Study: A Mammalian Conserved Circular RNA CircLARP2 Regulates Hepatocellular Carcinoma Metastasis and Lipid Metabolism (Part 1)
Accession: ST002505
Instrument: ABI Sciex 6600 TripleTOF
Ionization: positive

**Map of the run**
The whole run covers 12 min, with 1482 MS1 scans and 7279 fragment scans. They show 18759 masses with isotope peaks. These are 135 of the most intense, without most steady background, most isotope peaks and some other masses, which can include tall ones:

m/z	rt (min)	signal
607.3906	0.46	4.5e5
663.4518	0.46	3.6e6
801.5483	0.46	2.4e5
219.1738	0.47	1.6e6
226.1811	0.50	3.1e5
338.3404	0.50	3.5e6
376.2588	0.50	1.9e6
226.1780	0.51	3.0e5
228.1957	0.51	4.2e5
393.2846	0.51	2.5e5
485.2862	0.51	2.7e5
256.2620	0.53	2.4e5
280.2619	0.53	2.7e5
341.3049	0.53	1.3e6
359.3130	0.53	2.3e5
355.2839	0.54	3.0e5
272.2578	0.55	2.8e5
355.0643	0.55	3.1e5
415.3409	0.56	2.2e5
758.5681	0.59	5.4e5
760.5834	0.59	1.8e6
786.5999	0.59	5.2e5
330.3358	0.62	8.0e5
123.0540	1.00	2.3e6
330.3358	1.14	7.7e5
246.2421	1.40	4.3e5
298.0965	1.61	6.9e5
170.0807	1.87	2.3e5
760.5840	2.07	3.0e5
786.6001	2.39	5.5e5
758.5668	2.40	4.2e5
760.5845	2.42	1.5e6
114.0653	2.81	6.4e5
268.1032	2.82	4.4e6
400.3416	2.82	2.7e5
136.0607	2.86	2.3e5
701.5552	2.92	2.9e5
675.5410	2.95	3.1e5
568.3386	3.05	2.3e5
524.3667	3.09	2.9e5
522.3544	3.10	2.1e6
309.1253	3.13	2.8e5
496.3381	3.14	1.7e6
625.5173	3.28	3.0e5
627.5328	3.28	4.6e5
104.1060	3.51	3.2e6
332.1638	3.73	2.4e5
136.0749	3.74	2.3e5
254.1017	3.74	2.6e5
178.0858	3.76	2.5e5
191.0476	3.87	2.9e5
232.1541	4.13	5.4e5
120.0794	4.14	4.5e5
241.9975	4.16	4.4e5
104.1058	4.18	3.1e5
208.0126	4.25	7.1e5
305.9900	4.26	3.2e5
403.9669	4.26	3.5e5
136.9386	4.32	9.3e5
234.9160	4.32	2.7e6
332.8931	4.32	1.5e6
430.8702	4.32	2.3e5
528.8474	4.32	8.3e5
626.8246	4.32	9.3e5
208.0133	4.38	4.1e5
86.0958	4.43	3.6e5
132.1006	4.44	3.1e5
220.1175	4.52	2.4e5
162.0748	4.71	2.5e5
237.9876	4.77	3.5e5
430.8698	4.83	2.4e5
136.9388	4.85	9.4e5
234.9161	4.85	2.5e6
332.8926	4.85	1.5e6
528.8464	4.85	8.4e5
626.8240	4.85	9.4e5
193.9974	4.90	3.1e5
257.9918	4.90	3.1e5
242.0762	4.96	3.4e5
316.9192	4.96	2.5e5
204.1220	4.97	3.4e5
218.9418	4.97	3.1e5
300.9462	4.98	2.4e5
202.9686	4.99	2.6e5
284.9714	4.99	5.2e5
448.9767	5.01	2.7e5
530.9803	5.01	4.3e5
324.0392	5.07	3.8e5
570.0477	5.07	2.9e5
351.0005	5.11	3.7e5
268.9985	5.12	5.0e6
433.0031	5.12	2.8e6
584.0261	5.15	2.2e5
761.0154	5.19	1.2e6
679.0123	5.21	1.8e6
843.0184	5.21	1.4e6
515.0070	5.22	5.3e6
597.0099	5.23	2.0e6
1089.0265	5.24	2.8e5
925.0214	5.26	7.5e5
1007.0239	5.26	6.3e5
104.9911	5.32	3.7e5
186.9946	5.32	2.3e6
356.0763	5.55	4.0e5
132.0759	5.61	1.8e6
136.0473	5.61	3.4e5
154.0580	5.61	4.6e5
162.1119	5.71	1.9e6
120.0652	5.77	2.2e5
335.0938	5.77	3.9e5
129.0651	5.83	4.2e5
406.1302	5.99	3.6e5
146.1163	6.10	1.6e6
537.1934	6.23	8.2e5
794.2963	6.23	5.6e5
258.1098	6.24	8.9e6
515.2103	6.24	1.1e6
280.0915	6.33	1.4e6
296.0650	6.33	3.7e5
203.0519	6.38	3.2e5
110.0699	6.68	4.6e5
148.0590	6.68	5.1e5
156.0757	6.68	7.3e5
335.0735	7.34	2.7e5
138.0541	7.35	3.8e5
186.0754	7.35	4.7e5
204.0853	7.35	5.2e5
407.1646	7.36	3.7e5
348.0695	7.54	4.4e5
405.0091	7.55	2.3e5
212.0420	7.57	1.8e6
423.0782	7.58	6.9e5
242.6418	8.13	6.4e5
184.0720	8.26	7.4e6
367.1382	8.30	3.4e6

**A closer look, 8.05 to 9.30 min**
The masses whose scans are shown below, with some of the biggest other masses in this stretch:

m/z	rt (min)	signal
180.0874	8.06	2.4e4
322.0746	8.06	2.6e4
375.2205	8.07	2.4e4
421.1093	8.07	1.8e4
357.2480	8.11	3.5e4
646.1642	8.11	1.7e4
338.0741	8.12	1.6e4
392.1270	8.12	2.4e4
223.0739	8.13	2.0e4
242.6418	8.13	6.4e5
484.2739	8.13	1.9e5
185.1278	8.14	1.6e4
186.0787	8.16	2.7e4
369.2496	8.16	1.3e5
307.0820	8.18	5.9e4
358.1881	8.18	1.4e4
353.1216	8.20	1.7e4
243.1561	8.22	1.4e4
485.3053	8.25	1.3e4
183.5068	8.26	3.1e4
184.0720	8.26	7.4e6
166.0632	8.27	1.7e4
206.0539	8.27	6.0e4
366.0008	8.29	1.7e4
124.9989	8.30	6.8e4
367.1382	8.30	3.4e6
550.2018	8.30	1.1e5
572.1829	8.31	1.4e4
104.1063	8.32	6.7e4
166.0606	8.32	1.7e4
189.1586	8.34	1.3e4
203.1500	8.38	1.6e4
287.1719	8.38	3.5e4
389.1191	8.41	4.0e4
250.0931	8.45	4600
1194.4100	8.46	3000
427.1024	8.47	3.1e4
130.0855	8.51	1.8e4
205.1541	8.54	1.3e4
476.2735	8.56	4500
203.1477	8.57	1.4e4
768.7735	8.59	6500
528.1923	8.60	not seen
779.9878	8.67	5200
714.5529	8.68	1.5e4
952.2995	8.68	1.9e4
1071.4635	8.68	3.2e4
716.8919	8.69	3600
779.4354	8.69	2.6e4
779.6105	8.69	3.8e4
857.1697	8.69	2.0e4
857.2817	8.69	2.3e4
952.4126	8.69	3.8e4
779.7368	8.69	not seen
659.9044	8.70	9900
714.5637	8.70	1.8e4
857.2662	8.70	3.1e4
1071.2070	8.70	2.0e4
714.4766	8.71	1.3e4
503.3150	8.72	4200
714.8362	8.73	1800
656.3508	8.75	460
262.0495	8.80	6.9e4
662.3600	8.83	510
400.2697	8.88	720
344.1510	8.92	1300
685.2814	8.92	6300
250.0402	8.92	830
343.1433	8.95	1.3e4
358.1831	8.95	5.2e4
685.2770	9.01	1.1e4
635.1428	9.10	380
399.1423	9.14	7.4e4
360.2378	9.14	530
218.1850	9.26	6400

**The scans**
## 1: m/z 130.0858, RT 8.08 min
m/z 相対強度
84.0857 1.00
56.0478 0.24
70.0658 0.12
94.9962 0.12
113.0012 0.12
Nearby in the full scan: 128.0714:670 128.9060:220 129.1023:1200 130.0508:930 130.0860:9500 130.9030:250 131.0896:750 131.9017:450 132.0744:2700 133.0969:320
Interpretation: Ion formula probably C6H12NO2+. May be an in-source fragment. Some main peaks are unassigned, so the spectrum may be mixed.

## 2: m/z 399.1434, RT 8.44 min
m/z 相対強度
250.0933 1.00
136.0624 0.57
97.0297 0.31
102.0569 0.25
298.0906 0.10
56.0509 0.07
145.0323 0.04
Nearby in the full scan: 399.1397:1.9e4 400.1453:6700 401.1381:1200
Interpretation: Fragments: 298.0906 C14H12N5O3+, 250.0933 C10H12N5O3+, 145.0323 C6H9O2S+, 136.0624 C5H6N5+, 97.0297 C5H5O2+, 56.0509 C3H6N+. C15H22N6O5S, seen as [M+H]+. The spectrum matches S-adenosyl-L-methionine, [S+](C)(CCC(N)C(=O)[O-])CC1OC(n2cnc3c(N)ncnc32)C(O)C1O (MSI level 2). Stereochemistry is not determined.

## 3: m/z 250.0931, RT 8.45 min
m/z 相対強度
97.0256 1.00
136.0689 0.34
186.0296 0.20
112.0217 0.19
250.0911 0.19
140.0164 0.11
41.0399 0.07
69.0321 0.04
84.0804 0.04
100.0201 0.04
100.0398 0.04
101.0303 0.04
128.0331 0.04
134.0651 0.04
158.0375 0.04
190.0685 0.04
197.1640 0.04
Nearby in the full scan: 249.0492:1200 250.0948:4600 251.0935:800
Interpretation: The ion is C10H12N5O3+. May be an in-source fragment. Estimated probability 0.98.

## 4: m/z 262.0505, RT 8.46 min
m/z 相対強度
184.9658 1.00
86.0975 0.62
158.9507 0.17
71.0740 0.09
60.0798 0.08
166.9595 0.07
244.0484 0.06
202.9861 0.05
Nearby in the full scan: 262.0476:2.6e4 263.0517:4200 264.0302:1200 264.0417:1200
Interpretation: Formula candidates: C11H13NNaO3S+ 0.20; C6H17NO6PS+ 0.09. Fragments with one fitting formula: 86.0975 C5H12N+, 60.0798 C3H10N+. Commonly read as 86.0975 (leucine or isoleucine immonium), though other structures fit.

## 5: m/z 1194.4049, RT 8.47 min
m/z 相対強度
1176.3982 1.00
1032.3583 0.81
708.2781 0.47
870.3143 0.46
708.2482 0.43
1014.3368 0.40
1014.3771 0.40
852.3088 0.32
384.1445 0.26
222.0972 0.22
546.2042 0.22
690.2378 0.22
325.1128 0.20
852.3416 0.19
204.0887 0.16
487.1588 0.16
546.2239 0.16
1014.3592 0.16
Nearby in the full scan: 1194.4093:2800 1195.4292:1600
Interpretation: Mass differences fit H2O to 1176.3982, C6H10O5 to 1032.3583, C6H12O6 to 1014.3368.

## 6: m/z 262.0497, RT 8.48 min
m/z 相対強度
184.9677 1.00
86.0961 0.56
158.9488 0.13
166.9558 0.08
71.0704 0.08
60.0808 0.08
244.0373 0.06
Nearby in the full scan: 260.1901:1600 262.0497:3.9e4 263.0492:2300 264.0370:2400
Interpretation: Fragments with one fitting formula: 60.0808 C3H10N+.

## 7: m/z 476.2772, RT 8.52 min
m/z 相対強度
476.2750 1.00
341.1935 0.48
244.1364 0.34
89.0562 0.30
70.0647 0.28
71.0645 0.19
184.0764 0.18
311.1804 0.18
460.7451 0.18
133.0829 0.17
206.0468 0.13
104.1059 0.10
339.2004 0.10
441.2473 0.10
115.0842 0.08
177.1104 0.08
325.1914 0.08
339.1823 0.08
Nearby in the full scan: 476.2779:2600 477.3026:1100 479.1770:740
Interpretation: Ion formula probably C21H44NNaO7P+. This spectrum alone may not be enough to confirm it.

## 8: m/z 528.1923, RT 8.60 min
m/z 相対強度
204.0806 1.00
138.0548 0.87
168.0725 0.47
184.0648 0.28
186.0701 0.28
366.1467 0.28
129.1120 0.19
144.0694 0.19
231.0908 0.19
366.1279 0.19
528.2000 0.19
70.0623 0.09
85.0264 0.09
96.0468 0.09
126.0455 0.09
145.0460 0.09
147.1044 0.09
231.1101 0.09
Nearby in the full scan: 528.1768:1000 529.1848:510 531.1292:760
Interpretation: Likely formula C20H33NO15 ([M+H]+, ion C20H34NO15+). Estimated probability 0.75.
Possible structures for C20H35NO16 [M+H-H2O]+ (probability):
- alpha-Man-(1->3)-Man-(1->4)-GlcNAc, CC(=O)NC1C(O)OC(CO)C(OC2OC(CO)C(O)C(OC3OC(CO)C(O)C(O)C3O)C2O)C1O, p=0.10
- beta-Galp-(1->4)-Glcp-(1->3)-GalpNAc, CC(=O)NC1C(O)OC(CO)C(O)C1OC1OC(CO)C(OC2OC(CO)C(O)C(O)C2O)C(O)C1O, p=0.06
- beta-Gal-(1->4)-GlcNAc-(1->6)-Gal, CC(=O)NC1C(OCC2OC(O)C(O)C(O)C2O)OC(CO)C(OC2OC(CO)C(O)C(O)C2O)C1O, p=0.03
- not listed, p=0.81

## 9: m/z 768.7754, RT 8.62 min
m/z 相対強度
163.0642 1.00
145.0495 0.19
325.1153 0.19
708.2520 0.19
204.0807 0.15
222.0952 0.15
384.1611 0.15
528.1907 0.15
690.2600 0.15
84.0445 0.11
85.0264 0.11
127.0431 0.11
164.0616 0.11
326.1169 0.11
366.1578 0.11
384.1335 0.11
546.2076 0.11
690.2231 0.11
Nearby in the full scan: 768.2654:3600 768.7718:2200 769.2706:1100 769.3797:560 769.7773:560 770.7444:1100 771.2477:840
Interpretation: Fragments with one fitting formula: 84.0445 C4H6NO+. The spectrum may be mixed.

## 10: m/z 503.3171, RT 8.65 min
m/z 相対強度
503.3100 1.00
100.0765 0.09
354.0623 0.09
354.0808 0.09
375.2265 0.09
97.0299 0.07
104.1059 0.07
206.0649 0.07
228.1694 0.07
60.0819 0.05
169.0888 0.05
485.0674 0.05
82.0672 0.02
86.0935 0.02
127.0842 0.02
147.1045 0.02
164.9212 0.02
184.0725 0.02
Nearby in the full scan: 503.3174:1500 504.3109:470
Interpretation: Fragments with one fitting formula: 104.1059 C5H14NO+, 100.0765 C5H10NO+, 60.0819 C3H10N+. Commonly read as 104.1059 (choline), though other structures fit.

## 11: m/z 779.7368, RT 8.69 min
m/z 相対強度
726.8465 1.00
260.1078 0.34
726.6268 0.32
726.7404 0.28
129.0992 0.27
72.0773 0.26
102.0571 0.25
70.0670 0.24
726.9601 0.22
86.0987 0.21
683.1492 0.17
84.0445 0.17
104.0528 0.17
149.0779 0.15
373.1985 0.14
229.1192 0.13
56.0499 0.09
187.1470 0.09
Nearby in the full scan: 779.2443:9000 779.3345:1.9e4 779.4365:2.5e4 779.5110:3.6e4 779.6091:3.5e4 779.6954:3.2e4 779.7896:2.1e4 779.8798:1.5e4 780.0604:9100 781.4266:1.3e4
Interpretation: Fragments with one fitting formula: 84.0445 C4H6NO+, 56.0499 C3H6N+. Commonly read as 84.0445 (glutamate or glutamine fragment), though other structures fit.

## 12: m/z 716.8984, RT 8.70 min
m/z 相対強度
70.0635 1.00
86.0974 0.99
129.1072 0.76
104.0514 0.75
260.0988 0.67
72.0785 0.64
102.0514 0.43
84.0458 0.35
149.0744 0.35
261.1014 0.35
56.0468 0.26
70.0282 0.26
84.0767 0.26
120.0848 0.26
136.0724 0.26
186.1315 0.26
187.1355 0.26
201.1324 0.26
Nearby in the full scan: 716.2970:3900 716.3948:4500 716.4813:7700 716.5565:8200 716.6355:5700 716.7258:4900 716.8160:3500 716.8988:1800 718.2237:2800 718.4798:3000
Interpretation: Fragments with one fitting formula: 86.0974 C5H12N+, 84.0458 C4H6NO+, 70.0282 C3H4NO+. Commonly read as 86.0974 (leucine or isoleucine immonium), 84.0458 (glutamate or glutamine fragment), though other structures fit. The spectrum may be mixed.

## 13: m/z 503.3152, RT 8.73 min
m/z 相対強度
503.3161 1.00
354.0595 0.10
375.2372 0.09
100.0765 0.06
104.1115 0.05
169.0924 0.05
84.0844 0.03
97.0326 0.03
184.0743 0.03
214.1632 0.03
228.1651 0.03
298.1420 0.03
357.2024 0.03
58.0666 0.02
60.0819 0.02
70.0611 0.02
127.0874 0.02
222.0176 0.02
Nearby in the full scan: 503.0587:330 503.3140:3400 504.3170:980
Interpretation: Fragments with one fitting formula: 127.0874 C6H11N2O+, 100.0765 C5H10NO+, 60.0819 C3H10N+.

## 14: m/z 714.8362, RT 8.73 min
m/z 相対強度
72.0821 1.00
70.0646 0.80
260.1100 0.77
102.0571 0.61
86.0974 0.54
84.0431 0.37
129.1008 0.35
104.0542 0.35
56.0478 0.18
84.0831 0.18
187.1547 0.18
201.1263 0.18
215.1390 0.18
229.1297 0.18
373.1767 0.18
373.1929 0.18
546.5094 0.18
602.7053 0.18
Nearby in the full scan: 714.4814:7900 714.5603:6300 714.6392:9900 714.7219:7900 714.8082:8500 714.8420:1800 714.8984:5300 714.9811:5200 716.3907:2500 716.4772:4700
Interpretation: Fragments with one fitting formula: 86.0974 C5H12N+, 72.0821 C4H10N+, 70.0646 C4H8N+. Commonly read as 86.0974 (leucine or isoleucine immonium), 70.0646 (proline immonium), though other structures fit. The spectrum may be mixed.

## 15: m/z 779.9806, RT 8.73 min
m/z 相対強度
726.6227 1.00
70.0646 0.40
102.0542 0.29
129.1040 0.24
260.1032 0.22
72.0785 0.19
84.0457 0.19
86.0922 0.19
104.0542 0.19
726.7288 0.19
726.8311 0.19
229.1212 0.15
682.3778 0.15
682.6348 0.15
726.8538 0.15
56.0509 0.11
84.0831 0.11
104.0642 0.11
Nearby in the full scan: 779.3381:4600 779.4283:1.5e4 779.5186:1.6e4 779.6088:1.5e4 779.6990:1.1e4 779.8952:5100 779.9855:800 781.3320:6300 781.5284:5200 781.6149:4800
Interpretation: Fragments with one fitting formula: 102.0542 C4H8NO2+, 84.0457 C4H6NO+, 70.0646 C4H8N+. Commonly read as 84.0457 (glutamate or glutamine fragment), 70.0646 (proline immonium), though other structures fit. The spectrum may be mixed.

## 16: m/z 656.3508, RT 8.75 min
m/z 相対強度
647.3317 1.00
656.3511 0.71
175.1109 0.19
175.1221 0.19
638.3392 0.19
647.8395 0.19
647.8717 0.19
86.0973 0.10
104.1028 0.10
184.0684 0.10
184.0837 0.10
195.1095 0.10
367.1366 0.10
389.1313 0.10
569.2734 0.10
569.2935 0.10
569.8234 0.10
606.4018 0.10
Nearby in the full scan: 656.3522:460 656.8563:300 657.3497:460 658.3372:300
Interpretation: Mass differences fit H2O to 638.3392. Fragments with one fitting formula: 86.0973 C5H12N+.

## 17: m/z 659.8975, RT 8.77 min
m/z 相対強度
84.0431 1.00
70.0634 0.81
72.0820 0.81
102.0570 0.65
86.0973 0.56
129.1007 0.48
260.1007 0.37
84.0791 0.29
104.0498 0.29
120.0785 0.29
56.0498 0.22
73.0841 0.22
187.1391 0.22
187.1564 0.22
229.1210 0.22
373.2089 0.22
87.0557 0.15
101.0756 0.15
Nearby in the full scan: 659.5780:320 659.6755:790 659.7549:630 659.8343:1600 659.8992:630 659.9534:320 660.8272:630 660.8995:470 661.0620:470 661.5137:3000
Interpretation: Fragments with one fitting formula: 104.0498 C7H6N+, 87.0557 C3H7N2O+, 86.0973 C5H12N+, 72.0820 C4H10N+, 56.0498 C3H6N+. Commonly read as 86.0973 (leucine or isoleucine immonium), though other structures fit. The spectrum may be mixed.

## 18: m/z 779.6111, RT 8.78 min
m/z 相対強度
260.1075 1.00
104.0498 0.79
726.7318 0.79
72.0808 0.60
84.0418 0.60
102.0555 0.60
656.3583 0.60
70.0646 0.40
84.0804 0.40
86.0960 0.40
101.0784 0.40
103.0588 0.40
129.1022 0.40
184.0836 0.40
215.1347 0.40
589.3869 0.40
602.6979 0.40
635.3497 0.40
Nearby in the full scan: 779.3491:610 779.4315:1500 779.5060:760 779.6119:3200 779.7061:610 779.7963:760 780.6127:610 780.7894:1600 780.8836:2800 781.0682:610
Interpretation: Fragments with one fitting formula: 104.0498 C7H6N+, 102.0555 C4H8NO2+, 84.0804 C5H10N+, 72.0808 C4H10N+, 70.0646 C4H8N+. Commonly read as 84.0804 (lysine or pipecolate immonium), 70.0646 (proline immonium), though other structures fit. The spectrum may be mixed.

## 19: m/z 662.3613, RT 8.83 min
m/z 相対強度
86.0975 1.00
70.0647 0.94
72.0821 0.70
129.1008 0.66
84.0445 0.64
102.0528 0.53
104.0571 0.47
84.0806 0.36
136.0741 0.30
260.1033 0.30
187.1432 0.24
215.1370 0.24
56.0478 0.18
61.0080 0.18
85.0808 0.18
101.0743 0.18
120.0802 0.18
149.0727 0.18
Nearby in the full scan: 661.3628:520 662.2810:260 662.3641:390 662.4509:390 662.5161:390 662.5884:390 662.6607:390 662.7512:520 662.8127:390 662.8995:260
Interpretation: Fragments with one fitting formula: 86.0975 C5H12N+, 84.0806 C5H10N+, 84.0445 C4H6NO+, 72.0821 C4H10N+, 70.0647 C4H8N+. Commonly read as 86.0975 (leucine or isoleucine immonium), 84.0806 (lysine or pipecolate immonium), 84.0445 (glutamate or glutamine fragment), though other structures fit. The spectrum may be mixed.

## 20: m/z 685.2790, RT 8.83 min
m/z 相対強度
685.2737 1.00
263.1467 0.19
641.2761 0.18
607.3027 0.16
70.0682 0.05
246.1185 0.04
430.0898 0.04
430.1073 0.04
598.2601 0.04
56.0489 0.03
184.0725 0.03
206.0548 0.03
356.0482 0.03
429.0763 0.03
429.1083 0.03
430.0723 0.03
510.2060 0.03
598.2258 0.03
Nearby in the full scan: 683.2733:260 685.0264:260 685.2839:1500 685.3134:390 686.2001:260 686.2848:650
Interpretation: Fragments with one fitting formula: 56.0489 C3H6N+.

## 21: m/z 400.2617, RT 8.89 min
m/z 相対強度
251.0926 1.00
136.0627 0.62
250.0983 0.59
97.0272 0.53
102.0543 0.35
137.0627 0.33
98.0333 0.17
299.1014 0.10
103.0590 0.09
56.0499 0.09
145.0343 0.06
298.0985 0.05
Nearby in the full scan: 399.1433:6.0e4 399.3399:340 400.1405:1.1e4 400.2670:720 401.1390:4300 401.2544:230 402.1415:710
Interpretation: Fragments with one fitting formula: 102.0543 C4H8NO2+, 56.0499 C3H6N+.

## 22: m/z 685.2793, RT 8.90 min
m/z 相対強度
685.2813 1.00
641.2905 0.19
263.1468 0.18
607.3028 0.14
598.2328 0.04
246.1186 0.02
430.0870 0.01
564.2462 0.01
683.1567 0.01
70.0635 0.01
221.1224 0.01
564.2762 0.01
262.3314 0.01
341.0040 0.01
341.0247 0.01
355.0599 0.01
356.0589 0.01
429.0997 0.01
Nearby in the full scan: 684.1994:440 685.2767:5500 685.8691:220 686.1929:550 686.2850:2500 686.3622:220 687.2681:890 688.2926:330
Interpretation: Formula candidates: C31H45N2O15+ 0.19. Mass differences fit CO2 to 641.2905.

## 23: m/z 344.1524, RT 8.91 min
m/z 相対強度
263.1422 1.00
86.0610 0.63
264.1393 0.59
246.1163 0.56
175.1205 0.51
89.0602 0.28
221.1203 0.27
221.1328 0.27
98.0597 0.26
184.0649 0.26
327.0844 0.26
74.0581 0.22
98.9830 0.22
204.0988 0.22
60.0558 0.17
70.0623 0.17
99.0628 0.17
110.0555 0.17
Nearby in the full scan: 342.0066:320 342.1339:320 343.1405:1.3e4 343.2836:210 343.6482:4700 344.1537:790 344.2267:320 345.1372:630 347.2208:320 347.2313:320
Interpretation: Fragments with one fitting formula: 89.0602 C4H9O2+, 86.0610 C4H8NO+. Commonly read as 89.0602 (polyethylene glycol unit), though other structures fit. The spectrum may be mixed.

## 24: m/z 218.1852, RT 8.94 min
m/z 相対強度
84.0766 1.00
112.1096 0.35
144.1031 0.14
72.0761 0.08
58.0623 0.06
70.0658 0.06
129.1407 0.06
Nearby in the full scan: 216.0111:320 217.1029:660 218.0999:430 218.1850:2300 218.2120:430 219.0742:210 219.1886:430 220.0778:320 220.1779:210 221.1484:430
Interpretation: The ion is C10H24N3O2+. A better scan would help confirm this.

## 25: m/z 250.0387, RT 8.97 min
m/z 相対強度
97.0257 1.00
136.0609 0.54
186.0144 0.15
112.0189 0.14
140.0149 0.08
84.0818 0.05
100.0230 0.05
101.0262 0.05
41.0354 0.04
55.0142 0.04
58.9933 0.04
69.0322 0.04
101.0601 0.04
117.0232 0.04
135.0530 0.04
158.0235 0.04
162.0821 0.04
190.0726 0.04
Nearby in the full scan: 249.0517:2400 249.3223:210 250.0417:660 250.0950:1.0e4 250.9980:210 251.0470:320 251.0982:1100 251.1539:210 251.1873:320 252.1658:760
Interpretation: Fragments with one fitting formula: 84.0818 C5H10N+. The spectrum may be mixed.

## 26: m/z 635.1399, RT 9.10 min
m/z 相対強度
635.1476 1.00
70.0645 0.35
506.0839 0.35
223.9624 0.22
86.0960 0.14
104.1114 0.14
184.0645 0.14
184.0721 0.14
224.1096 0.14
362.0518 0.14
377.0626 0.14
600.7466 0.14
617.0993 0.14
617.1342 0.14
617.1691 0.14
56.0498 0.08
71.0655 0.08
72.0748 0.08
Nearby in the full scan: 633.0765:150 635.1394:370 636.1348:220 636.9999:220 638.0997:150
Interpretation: Fragments with one fitting formula: 86.0960 C5H12N+, 70.0645 C4H8N+, 56.0498 C3H6N+. Commonly read as 70.0645 (proline immonium), though other structures fit.

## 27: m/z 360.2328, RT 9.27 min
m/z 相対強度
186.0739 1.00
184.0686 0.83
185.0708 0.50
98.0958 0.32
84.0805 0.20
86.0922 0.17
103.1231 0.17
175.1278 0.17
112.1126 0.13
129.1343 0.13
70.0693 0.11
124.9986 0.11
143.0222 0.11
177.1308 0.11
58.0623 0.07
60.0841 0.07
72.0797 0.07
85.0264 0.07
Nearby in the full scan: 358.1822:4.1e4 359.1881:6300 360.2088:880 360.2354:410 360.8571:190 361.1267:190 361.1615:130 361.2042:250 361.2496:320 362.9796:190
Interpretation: Fragments with one fitting formula: 112.1126 C7H14N+, 103.1231 C5H15N2+, 98.0958 C6H12N+, 84.0805 C5H10N+, 72.0797 C4H10N+. Commonly read as 84.0805 (lysine or pipecolate immonium), though other structures fit. The spectrum may be mixed.

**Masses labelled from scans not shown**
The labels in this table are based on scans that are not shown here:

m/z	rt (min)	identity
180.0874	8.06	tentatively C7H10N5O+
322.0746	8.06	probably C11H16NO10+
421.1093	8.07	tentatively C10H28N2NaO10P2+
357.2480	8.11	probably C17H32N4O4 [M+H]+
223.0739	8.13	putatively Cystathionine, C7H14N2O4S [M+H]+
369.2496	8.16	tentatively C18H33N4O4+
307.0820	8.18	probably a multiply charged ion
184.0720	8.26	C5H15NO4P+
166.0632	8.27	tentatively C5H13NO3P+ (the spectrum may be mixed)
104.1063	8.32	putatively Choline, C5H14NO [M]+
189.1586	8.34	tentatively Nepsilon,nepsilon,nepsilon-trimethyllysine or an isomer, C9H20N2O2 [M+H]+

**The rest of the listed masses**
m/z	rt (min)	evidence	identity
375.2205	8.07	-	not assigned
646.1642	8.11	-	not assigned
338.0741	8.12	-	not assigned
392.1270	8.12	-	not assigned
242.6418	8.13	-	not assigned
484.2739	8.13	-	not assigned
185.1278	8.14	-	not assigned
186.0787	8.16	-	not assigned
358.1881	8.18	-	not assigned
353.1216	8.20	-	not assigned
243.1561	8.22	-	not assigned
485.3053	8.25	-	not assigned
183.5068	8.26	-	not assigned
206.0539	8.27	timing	probably [M+Na]+ of the molecule that gives 184.0720 (C5H14NO4P)
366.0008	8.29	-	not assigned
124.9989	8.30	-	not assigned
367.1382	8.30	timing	probably [2M+H]+ of the molecule that gives 184.0720 (C5H14NO4P)
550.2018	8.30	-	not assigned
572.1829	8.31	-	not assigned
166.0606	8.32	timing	probably [M+H-H2O]+ of the molecule that gives 184.0720 (C5H14NO4P)
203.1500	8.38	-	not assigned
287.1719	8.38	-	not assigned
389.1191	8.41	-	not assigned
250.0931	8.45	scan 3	probably C10H12N5O3+
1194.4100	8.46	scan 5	not assigned
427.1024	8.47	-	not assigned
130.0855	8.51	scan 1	tentatively C6H12NO2+ (the spectrum may be mixed)
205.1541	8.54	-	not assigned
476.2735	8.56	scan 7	tentatively C21H44NNaO7P+
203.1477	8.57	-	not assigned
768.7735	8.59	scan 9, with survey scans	probably an isotope peak of 768.2714
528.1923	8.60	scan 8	probably C20H33NO15 [M+H]+ (not in the survey scan, so doubtful)
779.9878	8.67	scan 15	not assigned
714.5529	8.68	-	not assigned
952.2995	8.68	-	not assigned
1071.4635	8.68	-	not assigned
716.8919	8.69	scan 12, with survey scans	probably an isotope peak of 716.3912
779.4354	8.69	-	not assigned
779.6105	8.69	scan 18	not assigned
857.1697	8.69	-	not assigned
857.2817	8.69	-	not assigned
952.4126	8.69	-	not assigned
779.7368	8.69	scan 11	not assigned
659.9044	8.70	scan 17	not assigned
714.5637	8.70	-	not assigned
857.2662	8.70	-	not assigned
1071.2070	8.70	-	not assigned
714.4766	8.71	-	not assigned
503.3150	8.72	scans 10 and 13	not assigned
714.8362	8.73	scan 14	not assigned
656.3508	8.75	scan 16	not assigned
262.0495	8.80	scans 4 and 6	not assigned
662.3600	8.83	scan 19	not assigned
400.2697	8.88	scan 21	not assigned
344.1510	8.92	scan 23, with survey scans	probably an isotope peak of 343.1460
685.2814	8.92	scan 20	not assigned
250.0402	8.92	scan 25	not assigned
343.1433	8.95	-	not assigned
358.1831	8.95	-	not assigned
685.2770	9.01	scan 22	not assigned
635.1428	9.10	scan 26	not assigned
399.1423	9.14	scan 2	putatively S-adenosyl-L-methionine, C15H22N6O5S [M+H]+
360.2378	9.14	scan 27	not assigned
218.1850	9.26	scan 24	probably C10H24N3O2+

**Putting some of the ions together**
- At 8.26 min, 4 masses probably come from one molecule, C5H14NO4P: 184.0720 [M+H]+, 206.0539 [M+Na]+, 166.0606 [M+H-H2O]+ and 367.1382 [2M+H]+.